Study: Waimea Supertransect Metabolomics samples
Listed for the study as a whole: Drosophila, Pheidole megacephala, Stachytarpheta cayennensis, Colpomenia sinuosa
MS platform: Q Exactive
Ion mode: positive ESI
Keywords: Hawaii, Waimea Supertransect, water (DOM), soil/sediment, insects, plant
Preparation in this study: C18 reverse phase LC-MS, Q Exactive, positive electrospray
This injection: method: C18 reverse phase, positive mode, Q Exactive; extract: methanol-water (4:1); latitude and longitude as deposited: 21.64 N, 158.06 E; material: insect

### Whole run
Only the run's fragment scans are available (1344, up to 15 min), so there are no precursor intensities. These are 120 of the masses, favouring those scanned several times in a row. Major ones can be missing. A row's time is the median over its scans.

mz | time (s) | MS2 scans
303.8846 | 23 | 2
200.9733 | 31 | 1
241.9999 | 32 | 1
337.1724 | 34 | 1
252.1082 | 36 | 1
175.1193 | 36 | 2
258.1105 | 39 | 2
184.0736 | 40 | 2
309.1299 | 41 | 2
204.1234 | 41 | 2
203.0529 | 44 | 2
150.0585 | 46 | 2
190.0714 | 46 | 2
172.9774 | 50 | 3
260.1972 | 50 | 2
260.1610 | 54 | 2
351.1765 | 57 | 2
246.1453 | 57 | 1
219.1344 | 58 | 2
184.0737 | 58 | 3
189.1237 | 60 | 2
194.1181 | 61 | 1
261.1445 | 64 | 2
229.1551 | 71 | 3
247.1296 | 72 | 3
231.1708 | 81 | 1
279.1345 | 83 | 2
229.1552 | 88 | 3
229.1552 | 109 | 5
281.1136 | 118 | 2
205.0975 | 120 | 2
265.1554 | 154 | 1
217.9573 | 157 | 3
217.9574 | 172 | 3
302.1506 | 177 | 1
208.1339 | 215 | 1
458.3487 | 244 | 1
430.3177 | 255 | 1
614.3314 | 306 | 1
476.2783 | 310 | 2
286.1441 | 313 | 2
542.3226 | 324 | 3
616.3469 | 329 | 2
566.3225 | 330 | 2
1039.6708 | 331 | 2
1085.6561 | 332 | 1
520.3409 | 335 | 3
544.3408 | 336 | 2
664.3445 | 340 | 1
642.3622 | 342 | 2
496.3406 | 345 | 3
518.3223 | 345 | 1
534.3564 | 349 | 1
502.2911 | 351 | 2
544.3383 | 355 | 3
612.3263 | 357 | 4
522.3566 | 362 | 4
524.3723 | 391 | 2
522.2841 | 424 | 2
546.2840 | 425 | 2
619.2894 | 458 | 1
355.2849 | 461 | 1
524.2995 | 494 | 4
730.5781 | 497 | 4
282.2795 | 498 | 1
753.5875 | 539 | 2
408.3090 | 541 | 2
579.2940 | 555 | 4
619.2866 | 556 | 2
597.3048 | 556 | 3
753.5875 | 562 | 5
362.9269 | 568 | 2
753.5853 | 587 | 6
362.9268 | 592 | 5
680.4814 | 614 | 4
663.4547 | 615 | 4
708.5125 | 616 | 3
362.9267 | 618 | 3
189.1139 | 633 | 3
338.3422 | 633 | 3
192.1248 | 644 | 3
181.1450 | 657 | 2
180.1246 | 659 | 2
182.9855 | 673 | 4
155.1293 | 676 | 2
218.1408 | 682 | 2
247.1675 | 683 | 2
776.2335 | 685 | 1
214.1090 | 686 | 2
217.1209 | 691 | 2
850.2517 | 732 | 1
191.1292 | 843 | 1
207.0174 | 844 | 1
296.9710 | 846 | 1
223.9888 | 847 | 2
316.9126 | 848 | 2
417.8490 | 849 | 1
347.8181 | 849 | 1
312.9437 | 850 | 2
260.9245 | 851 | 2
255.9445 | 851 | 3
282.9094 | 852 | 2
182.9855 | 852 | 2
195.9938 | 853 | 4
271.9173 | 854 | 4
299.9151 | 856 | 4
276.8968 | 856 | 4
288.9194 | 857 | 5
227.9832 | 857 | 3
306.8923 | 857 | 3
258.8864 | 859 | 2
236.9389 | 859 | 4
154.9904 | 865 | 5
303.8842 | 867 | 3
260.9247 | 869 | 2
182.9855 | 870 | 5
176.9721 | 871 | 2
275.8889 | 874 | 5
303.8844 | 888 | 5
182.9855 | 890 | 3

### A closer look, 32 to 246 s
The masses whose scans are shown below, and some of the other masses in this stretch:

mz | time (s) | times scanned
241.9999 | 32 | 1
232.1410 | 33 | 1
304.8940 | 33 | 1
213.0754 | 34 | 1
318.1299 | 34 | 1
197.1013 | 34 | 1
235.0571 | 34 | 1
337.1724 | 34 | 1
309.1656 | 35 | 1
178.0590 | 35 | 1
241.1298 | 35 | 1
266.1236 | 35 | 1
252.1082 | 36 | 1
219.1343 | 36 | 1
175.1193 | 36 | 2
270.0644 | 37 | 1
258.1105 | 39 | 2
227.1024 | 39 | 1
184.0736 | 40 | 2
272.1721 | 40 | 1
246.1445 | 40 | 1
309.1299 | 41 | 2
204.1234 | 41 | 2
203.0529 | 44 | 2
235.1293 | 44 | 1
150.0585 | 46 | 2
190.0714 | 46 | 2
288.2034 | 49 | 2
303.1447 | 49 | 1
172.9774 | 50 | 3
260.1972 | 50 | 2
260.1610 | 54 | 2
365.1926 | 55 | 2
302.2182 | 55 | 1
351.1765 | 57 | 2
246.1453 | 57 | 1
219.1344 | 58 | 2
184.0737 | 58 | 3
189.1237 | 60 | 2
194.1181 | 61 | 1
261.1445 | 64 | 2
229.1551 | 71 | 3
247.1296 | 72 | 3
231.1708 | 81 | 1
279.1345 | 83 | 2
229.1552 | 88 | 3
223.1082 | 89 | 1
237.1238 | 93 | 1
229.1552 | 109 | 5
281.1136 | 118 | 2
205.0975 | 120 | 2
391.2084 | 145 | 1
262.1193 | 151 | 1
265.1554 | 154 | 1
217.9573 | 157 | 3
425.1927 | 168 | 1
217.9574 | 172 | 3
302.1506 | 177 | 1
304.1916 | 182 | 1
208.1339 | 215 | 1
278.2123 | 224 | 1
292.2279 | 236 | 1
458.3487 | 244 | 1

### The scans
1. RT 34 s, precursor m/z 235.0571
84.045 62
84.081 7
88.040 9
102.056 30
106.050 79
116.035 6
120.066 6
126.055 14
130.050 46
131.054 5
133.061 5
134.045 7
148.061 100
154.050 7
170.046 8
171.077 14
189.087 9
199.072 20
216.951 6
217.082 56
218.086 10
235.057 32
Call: The ion is C6H13KN4NaO2+. This ion alone may not settle the call. Estimated probability 0.91.
Peak assignments: 84.045 = C4H6NO+ | 84.081 = C5H10N+ | 88.040 = C3H6NO2+ | 102.056 = C4H8NO2+ | 235.057 = C6H13KN4NaO2+ precursor

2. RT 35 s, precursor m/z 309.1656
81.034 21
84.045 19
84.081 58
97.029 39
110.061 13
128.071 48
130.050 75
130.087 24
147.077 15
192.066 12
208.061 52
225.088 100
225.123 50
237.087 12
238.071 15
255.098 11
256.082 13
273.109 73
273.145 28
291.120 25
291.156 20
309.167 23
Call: Ion C12H25N2O7+, likely [M+H]+ of C12H24N2O7; structure open. Estimated probability 0.95.
Chance of each structure for C12H24N2O7 [M+H]+: fructosyl-lysine, NC(CCCCNCC(=O)C(O)C(O)C(O)CO)C(=O)O 0.27 | e-Fructoselysine, NC(CCCCNCC1(O)OC(CO)C(O)C1O)C(=O)O 0.04 | something else 0.69
Peak assignments: 81.034 = C5H5O+ | 84.045 = C4H6NO+ | 84.081 = C5H10N+ | 97.029 = C5H5O2+ | 110.061 = C6H8NO+ | 128.071 = C6H10NO2+ | 130.050 = C5H8NO3+ | 130.087 = C6H12NO2+ | 147.077 = C5H11N2O3+ | 192.066 = C10H10NO3+ | 225.088 = C10H13N2O4+ | 291.156 = C12H23N2O6+ loss of H2O | 309.167 = C12H25N2O7+ precursor

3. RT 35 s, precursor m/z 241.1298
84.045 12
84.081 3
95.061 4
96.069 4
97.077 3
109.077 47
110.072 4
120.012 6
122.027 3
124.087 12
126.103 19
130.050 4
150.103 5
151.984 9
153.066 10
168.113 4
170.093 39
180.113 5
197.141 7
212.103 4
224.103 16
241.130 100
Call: Putatively Anserine (C10H16N4O3, [M+H]+): Cn1cncc1CC(NC(=O)CCN)C(=O)O A positional isomer or stereoisomer could give the same spectrum. (Organic acids and derivatives > Peptidomimetics).
Peak assignments: 95.061 = C5H7N2+ | 97.077 = C5H9N2+ | 109.077 = C6H9N2+ | 110.072 = C5H8N3+ histidine immonium | 124.087 = C6H10N3+ | 126.103 = C6H12N3+ | 150.103 = C8H12N3+ loss of C2H5NO3 | 153.066 = C7H9N2O2+ loss of C3H8N2O | 168.113 = C8H14N3O+ loss of C2H3NO2 | 170.093 = C7H12N3O2+ loss of C3H5NO | 197.141 = C9H17N4O+ loss of CO2 | 212.103 = C9H14N3O3+ loss of CH3N | 224.103 = C10H14N3O3+ loss of NH3 | 241.130 = C10H17N4O3+ precursor

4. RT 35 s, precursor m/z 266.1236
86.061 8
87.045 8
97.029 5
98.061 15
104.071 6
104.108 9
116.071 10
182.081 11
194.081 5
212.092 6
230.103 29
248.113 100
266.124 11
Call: Ion C10H20NO7+, likely [M+H]+ of C10H19NO7; structure open. Estimated probability 0.99. Class: Carboxylic acids and derivatives.
Chance of each structure for C10H19NO7 [M+H]+: 1-[(3-carboxypropyl)amino]-1-deoxy-fructofuranose, O=C(O)CCCNCC1(O)OC(CO)C(O)C1O 0.30 | O=C(O)CCCNCC1(O)OCC(O)C(O)C1O 0.09 | O=C(O)CCCNC1C(O)OC(CO)C(O)C1O 0.06 | O=C(O)CCCNCC(=O)C(O)C(O)C(O)CO 0.04 | O=C(O)CCCNCC1OC(O)(CO)C(O)C1O 0.03 | something else 0.48
Peak assignments: 86.061 = C4H8NO+ | 87.045 = C4H7O2+ | 97.029 = C5H5O2+ | 98.061 = C5H8NO+ | 104.071 = C4H10NO2+ | 104.108 = C5H14NO+ | 116.071 = C5H10NO2+ | 182.081 = C9H12NO3+ | 194.081 = C10H12NO3+ | 212.092 = C10H14NO4+ loss of 3 H2O | 230.103 = C10H16NO5+ loss of 2 H2O | 248.113 = C10H18NO6+ loss of H2O | 266.124 = C10H20NO7+ precursor

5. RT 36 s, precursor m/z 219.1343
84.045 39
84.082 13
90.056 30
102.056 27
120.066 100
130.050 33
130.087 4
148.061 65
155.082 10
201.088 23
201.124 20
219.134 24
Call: Ion C9H19N2O4+, likely [M+H]+ of C9H18N2O4; structure open. Estimated probability 0.99. Class: Carboxylic acids and derivatives.
Chance of each structure for C9H18N2O4 [M+H]+: valylthreonine, CC(C)C(N)C(=O)NC(C(=O)O)C(C)O 0.19 | something else 0.81
Peak assignments: 84.045 = C4H6NO+ | 84.082 = C5H10N+ | 90.056 = C3H8NO2+ | 102.056 = C4H8NO2+ | 120.066 = C4H10NO3+ loss of C5H9NO | 130.050 = C5H8NO3+ loss of C4H11NO | 130.087 = C6H12NO2+ loss of C3H7NO2 | 148.061 = C5H10NO4+ loss of C4H9N | 155.082 = C7H11N2O2+ | 201.124 = C9H17N2O3+ loss of H2O | 219.134 = C9H19N2O4+ precursor

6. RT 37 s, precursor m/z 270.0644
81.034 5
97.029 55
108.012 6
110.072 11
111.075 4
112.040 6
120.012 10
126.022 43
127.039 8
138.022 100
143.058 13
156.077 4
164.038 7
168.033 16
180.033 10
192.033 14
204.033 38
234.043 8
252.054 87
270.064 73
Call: The ion is C8H16NO7S+. Estimated probability 1.00. Class: Organic sulfonic acids and derivatives.
Peak assignments: 81.034 = C5H5O+ | 97.029 = C5H5O2+ | 108.012 = C2H6NO2S+ | 112.040 = C5H6NO2+ | 120.012 = C3H6NO2S+ | 126.022 = C2H8NO3S+ | 127.039 = C6H7O3+ | 138.022 = C3H8NO3S+ | 164.038 = C5H10NO3S+ | 168.033 = C4H10NO4S+ | 180.033 = C5H10NO4S+ loss of C3H6O3 | 192.033 = C6H10NO4S+ loss of C2H6O3 | 204.033 = C7H10NO4S+ | 234.043 = C8H12NO5S+ loss of 2 H2O | 252.054 = C8H14NO6S+ loss of H2O | 270.064 = C8H16NO7S+ precursor

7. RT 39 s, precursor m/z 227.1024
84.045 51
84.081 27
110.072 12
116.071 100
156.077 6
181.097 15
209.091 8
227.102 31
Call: Level 3: C10H14N2O4 | [M+H]+ | PyroGlu-Pro or isomer | O=C1CCC(C(=O)N2CCCC2C(=O)O)N1 Alternative with the same formula: carbidopa (CC(Cc1ccc(O)c(O)c1)(NN)C(=O)O). Class: Carboxylic acids and derivatives.
Peak assignments: 84.045 = C4H6NO+ | 84.081 = C5H10N+ | 116.071 = C5H10NO2+ | 181.097 = C9H13N2O2+ loss of CH2O2 | 227.102 = C10H15N2O4+ precursor

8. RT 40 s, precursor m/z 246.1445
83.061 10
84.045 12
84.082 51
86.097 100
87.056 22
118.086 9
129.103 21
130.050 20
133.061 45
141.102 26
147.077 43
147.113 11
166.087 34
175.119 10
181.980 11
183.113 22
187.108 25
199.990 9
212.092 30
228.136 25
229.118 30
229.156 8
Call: Ion C10H20N3O4+, likely [M+H]+ of C10H19N3O4; structure open. Estimated probability 0.94. Class: Carboxylic acids and derivatives.
Peak assignments: 83.061 = C4H7N2+ | 84.045 = C4H6NO+ | 84.082 = C5H10N+ | 86.097 = C5H12N+ | 87.056 = C3H7N2O+ | 118.086 = C5H12NO2+ | 129.103 = C6H13N2O+ | 130.050 = C5H8NO3+ | 133.061 = C4H9N2O3+ | 141.102 = C7H13N2O+ | 147.077 = C5H11N2O3+ loss of C5H9NO | 147.113 = C6H15N2O2+ loss of C4H5NO2 | 166.087 = C9H12NO2+ | 183.113 = C9H15N2O2+ loss of CH5NO2 | 187.108 = C8H15N2O3+ loss of C2H5NO | 228.136 = C10H18N3O3+ loss of H2O

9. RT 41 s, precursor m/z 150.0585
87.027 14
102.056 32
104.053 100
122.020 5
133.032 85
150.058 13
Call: The ion is C5H12NO2S+. Estimated probability 1.00. Class: Carboxylic acids and derivatives.
Peak assignments: 87.027 = C4H7S+ loss of CH5NO2 | 102.056 = C4H8NO2+ loss of CH4S | 104.053 = C4H10NS+ loss of CH2O2 | 133.032 = C5H9O2S+ loss of NH3 | 150.058 = C5H12NO2S+ precursor

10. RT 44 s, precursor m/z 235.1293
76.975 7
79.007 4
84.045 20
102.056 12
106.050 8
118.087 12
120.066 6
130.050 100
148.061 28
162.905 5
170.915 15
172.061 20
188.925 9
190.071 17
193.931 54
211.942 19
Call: The ion is C9H19N2O5+. Estimated probability 0.95. Class: Carboxylic acids and derivatives.
Peak assignments: 84.045 = C4H6NO+ | 102.056 = C4H8NO2+ | 106.050 = C3H8NO3+ | 118.087 = C5H12NO2+ | 120.066 = C4H10NO3+ | 130.050 = C5H8NO3+ | 148.061 = C5H10NO4+ loss of C4H9NO | 172.061 = C7H10NO4+ | 190.071 = C7H12NO5+ loss of C2H7N

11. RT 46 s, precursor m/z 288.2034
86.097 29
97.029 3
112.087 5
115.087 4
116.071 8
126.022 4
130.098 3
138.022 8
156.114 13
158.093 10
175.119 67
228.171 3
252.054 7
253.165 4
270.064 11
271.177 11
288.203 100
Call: C12H25N5O3, [M+H]+: isoleucylarginine or an isomer (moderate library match). OC(=O)C(CCCN=C(N)N)NC(=O)C(N)C(C)CC. (Organic acids and derivatives / Carboxylic acids and derivatives).
Peak assignments: 86.097 = C5H12N+ | 112.087 = C5H10N3+ | 115.087 = C5H11N2O+ | 116.071 = C5H10NO2+ | 130.098 = C5H12N3O+ | 156.114 = C7H14N3O+ | 158.093 = C6H12N3O2+ | 175.119 = C6H15N4O2+ | 288.203 = C12H26N5O3+ precursor

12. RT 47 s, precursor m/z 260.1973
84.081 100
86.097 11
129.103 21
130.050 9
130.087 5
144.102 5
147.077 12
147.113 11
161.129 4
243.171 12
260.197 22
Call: The ion is C12H26N3O3+. Estimated probability 1.00. Class: Carboxylic acids and derivatives.
Peak assignments: 84.081 = C5H10N+ | 86.097 = C5H12N+ | 129.103 = C6H13N2O+ | 130.050 = C5H8NO3+ | 130.087 = C6H12NO2+ | 144.102 = C7H14NO2+ | 147.077 = C5H11N2O3+ | 147.113 = C6H15N2O2+ | 161.129 = C7H17N2O2+ loss of C5H9NO | 243.171 = C12H23N2O3+ loss of NH3 | 260.197 = C12H26N3O3+ precursor

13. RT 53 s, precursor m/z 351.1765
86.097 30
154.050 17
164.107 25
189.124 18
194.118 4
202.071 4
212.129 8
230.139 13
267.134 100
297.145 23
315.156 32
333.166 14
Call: Ion C14H27N2O8+, likely [M+H]+ of C14H26N2O8; structure open. Estimated probability 1.00. Class: Carboxylic acids and derivatives.
Chance of each structure for C14H26N2O8 [M+H]+: CC(C)CC(NCC(=O)C(O)C(O)C(O)CO)C(=O)NCC(=O)O (in silico) 0.10 | CC(C)CC(NC(C=O)C(O)C(O)C(O)CO)C(=O)NCC(=O)O (in silico) 0.03 | something else 0.87
Peak assignments: 86.097 = C5H12N+ | 154.050 = C7H8NO3+ | 164.107 = C10H14NO+ | 189.124 = C8H17N2O3+ | 194.118 = C11H16NO2+ | 202.071 = C8H12NO5+ | 212.129 = C11H18NO3+ | 230.139 = C11H20NO4+ | 267.134 = C13H19N2O4+

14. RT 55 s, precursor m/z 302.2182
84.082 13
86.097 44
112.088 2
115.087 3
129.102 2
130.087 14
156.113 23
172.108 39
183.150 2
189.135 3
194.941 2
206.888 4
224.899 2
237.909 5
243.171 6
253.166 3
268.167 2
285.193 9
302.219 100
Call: Ion C13H28N5O3+, likely [M+H]+ of C13H27N5O3; structure open. Estimated probability 0.95.
Peak assignments: 84.082 = C5H10N+ | 86.097 = C5H12N+ | 112.088 = C5H10N3+ | 115.087 = C5H11N2O+ | 129.102 = C6H13N2O+ | 130.087 = C6H12NO2+ | 156.113 = C7H14N3O+ | 172.108 = C7H14N3O2+ | 183.150 = C10H19N2O+ | 189.135 = C7H17N4O2+ | 243.171 = C12H23N2O3+ loss of CH5N3 | 253.166 = C12H21N4O2+ | 285.193 = C13H25N4O3+ loss of NH3 | 302.219 = C13H28N5O3+ precursor

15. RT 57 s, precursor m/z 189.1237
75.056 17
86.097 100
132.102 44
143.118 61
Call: Ion C8H17N2O3+, likely [M+H]+ of C8H16N2O3; structure open. Estimated probability 0.98. Class: Carboxylic acids and derivatives.
Chance of each structure for C8H16N2O3 [M+H]+: Gly-Ile, CCC(C)C(NC(=O)CN)C(=O)O 0.16 | Gly-Leu, CC(C)CC(NC(=O)CN)C(=O)O 0.12 | something else 0.72
Peak assignments: 75.056 = C2H7N2O+ | 86.097 = C5H12N+ | 132.102 = C6H14NO2+ loss of C2H3NO | 143.118 = C7H15N2O+ loss of CH2O2

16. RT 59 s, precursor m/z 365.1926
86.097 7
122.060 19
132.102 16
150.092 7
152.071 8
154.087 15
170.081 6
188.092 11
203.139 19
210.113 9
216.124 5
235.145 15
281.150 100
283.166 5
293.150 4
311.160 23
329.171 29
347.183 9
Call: Ion C15H29N2O8+, likely [M+H]+ of C15H28N2O8; structure open. Estimated probability 0.92.
Peak assignments: 86.097 = C5H12N+ | 122.060 = C7H8NO+ | 132.102 = C6H14NO2+ | 150.092 = C9H12NO+ | 152.071 = C8H10NO2+ | 154.087 = C8H12NO2+ | 170.081 = C8H12NO3+ | 188.092 = C8H14NO4+ | 203.139 = C9H19N2O3+ | 216.124 = C10H18NO4+ | 235.145 = C13H19N2O2+ | 281.150 = C14H21N2O4+ | 283.166 = C14H23N2O4+ | 293.150 = C15H21N2O4+ | 347.183 = C15H27N2O7+ loss of H2O

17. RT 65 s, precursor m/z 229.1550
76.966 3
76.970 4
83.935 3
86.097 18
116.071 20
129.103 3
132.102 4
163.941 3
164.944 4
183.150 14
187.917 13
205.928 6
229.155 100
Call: Ion C11H21N2O3+, likely [M+H]+ of C11H20N2O3; structure open. Estimated probability 0.94. Class: Carboxylic acids and derivatives.
Chance of each structure for C11H20N2O3 [M+H]+: Leucylproline, CC(C)CC(N)C(=O)N1CCCC1C(=O)O 0.34 | H-Ile-Pro-OH, CCC(C)C(N)C(=O)N1CCCC1C(=O)O 0.15 | something else 0.51
Peak assignments: 86.097 = C5H12N+ | 116.071 = C5H10NO2+ | 129.103 = C6H13N2O+ | 132.102 = C6H14NO2+ loss of C5H7NO | 183.150 = C10H19N2O+ loss of CH2O2 | 229.155 = C11H21N2O3+ precursor

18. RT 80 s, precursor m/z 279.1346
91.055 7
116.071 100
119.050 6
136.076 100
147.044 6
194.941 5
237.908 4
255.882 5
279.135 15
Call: Putatively tyrosyl-proline (C14H18N2O4, [M+H]+): NC(Cc1ccc(O)cc1)C(=O)N1CCCC1C(=O)O.
Peak assignments: 91.055 = C7H7+ benzyl/tropylium | 116.071 = C5H10NO2+ | 119.050 = C8H7O+ | 136.076 = C8H10NO+ tyrosine immonium | 147.044 = C9H7O2+ | 279.135 = C14H19N2O4+ precursor

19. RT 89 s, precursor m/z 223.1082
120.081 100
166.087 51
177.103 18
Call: [M+H]+, C11H14N2O3, NCC(=O)NC(Cc1ccccc1)C(=O)O, Glycyl-L-phenylalanine [level 2]. Compound class: Organic acids and derivatives / Carboxylic acids and derivatives.
Peak assignments: 120.081 = C8H10N+ phenylalanine immonium | 166.087 = C9H12NO2+ loss of C2H3NO | 177.103 = C10H13N2O+ loss of CH2O2

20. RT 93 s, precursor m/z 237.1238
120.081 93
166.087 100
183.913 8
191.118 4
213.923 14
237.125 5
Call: Ion C12H17N2O3+, likely [M+H]+ of C12H16N2O3; structure open. Estimated probability 0.99. Class: Carboxylic acids and derivatives.
Chance of each structure for C12H16N2O3 [M+H]+: Ala-phe, CC(N)C(=O)NC(Cc1ccccc1)C(=O)O 0.30 | something else 0.70
Peak assignments: 120.081 = C8H10N+ | 166.087 = C9H12NO2+ loss of C3H5NO | 191.118 = C11H15N2O+ loss of CH2O2 | 237.125 = C12H17N2O3+ precursor

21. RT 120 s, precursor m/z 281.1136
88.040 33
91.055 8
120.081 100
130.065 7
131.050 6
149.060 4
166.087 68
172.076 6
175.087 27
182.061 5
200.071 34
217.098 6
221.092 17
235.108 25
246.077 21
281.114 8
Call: C13H16N2O5, seen as [M+H]+. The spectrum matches Asp-Phe, C(=O)(NC(Cc1ccccc1)C(=O)O)C(N)CC(=O)O (MSI level 2).
Peak assignments: 88.040 = C3H6NO2+ | 91.055 = C7H7+ benzyl/tropylium | 120.081 = C8H10N+ phenylalanine immonium | 130.065 = C9H8N+ | 131.050 = C9H7O+ | 149.060 = C9H9O2+ | 166.087 = C9H12NO2+ | 172.076 = C11H10NO+ | 175.087 = C10H11N2O+ | 182.061 = C12H8NO+ | 200.071 = C12H10NO2+ | 217.098 = C12H13N2O2+ loss of CH2O2 + H2O | 235.108 = C12H15N2O3+ loss of CH2O2 | 246.077 = C13H12NO4+ loss of H2O + NH3 | 281.114 = C13H17N2O5+ precursor

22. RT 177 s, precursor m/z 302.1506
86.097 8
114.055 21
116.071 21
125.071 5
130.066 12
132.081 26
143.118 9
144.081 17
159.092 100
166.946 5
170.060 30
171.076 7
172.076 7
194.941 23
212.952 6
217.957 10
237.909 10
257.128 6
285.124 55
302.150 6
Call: trp-pro, NC(Cc1c[nH]c2ccccc12)C(=O)N1CCCC1C(=O)O or a close isomer (C16H19N3O3, [M+H]+). Estimated probability 0.91. Class: Carboxylic acids and derivatives.
Peak assignments: 86.097 = C5H12N+ | 114.055 = C5H8NO2+ | 116.071 = C5H10NO2+ | 125.071 = C6H9N2O+ | 130.066 = C9H8N+ | 132.081 = C9H10N+ | 143.118 = C7H15N2O+ | 144.081 = C10H10N+ | 159.092 = C10H11N2+ | 170.060 = C11H8NO+ | 171.076 = C7H11N2O3+ | 172.076 = C11H10NO+ | 302.150 = C16H20N3O3+ precursor

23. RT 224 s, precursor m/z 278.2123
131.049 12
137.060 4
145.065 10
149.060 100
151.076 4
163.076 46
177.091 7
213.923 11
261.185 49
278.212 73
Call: The ion is C17H28NO2+. Estimated probability 0.99.
Peak assignments: 131.049 = C9H7O+ | 137.060 = C8H9O2+ | 145.065 = C10H9O+ | 149.060 = C9H9O2+ | 151.076 = C9H11O2+ | 163.076 = C10H11O2+ | 177.091 = C11H13O2+ | 261.185 = C17H25O2+ loss of NH3 | 278.212 = C17H28NO2+ precursor

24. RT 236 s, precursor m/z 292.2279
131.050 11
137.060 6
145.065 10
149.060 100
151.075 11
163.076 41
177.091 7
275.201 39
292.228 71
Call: The ion is C18H30NO2+. Estimated probability 1.00.
Peak assignments: 131.050 = C9H7O+ | 137.060 = C8H9O2+ | 145.065 = C10H9O+ | 149.060 = C9H9O2+ | 151.075 = C9H11O2+ | 163.076 = C10H11O2+ | 177.091 = C11H13O2+ | 292.228 = C18H30NO2+ precursor

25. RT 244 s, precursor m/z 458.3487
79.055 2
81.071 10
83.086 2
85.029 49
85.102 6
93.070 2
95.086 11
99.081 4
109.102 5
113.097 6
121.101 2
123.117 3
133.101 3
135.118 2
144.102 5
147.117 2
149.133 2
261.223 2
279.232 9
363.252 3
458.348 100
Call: Lipid: CAR 18:1;O2 (C25H47NO6, [M+H]+).
Peak assignments: 79.055 = C6H7+ | 81.071 = C6H9+ | 83.086 = C6H11+ | 85.029 = C4H5O2+ | 85.102 = C6H13+ | 93.070 = C7H9+ | 95.086 = C7H11+ | 99.081 = C6H11O+ | 109.102 = C8H13+ | 113.097 = C7H13O+ | 121.101 = C9H13+ | 123.117 = C9H15+ | 133.101 = C10H13+ | 135.118 = C10H15+ | 144.102 = C7H14NO2+ | 147.117 = C11H15+ | 149.133 = C11H17+ | 458.348 = C25H48NO6+ precursor

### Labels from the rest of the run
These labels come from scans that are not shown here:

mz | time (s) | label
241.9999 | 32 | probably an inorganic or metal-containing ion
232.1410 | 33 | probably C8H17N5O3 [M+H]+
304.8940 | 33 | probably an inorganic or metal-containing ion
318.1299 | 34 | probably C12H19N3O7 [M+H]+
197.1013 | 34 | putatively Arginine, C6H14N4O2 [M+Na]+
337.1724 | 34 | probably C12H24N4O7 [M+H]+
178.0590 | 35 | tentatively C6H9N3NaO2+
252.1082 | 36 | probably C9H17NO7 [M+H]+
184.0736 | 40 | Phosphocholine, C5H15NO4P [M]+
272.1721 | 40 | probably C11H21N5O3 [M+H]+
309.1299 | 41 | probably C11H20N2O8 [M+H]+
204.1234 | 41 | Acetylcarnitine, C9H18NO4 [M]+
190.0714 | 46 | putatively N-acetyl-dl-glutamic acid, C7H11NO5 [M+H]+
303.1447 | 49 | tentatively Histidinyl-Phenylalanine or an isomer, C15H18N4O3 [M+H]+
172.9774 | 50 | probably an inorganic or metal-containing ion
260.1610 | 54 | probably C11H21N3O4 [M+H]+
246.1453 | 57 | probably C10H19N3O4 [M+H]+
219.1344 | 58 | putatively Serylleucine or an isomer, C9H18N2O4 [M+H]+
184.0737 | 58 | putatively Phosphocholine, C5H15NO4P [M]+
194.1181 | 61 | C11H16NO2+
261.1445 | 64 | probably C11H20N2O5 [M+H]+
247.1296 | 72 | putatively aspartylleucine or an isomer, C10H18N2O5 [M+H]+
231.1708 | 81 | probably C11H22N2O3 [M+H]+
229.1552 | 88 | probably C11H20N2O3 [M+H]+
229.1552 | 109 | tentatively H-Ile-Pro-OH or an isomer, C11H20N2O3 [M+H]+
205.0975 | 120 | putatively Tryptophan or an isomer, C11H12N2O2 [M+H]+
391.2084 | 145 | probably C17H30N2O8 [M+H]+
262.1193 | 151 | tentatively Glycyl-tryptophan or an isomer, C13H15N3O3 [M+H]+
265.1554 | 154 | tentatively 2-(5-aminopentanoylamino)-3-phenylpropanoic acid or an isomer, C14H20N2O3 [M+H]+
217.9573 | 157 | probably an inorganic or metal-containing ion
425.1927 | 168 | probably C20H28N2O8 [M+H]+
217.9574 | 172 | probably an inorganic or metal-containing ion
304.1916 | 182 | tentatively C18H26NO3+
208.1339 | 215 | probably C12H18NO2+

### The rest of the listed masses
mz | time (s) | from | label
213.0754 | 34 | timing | probably [M+K]+ of the molecule that gives 197.1013 (putatively Arginine)
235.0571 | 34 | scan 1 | probably C6H13KN4NaO2+
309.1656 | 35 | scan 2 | probably C12H24N2O7 [M+H]+
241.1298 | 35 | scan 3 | putatively Anserine, C10H16N4O3 [M+H]+
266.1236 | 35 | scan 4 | probably C10H19NO7 [M+H]+
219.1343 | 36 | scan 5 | probably C9H18N2O4 [M+H]+
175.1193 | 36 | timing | probably [M+H]+ of the molecule that gives 197.1013 (putatively Arginine)
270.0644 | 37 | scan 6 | C8H16NO7S+
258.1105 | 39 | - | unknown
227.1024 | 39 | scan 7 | tentatively PyroGlu-Pro or an isomer, C10H14N2O4 [M+H]+
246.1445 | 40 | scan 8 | probably C10H19N3O4 [M+H]+
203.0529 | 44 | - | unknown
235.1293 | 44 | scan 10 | C9H19N2O5+
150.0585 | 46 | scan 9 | C5H12NO2S+
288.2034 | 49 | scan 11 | tentatively isoleucylarginine or an isomer, C12H25N5O3 [M+H]+
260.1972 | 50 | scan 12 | C12H26N3O3+
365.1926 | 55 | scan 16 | probably C15H28N2O8 [M+H]+
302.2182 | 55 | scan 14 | probably C13H27N5O3 [M+H]+
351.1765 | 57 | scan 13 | probably C14H26N2O8 [M+H]+
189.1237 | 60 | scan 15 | probably C8H16N2O3 [M+H]+
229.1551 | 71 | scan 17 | probably C11H20N2O3 [M+H]+
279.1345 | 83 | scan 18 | putatively tyrosyl-proline, C14H18N2O4 [M+H]+
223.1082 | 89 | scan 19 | putatively Glycyl-L-phenylalanine, C11H14N2O3 [M+H]+
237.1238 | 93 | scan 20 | probably C12H16N2O3 [M+H]+
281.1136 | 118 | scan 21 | putatively Asp-Phe, C13H16N2O5 [M+H]+
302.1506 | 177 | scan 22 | trp-pro or an isomer, C16H19N3O3 [M+H]+
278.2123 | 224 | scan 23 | C17H28NO2+
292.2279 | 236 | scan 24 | C18H30NO2+
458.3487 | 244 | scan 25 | CAR 18:1;O2, C25H47NO6 [M+H]+

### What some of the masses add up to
- At 34 s, 3 masses probably come from one molecule, putatively Arginine (C6H14N4O2): 197.1013 [M+Na]+, 175.1193 [M+H]+ and 213.0754 [M+K]+.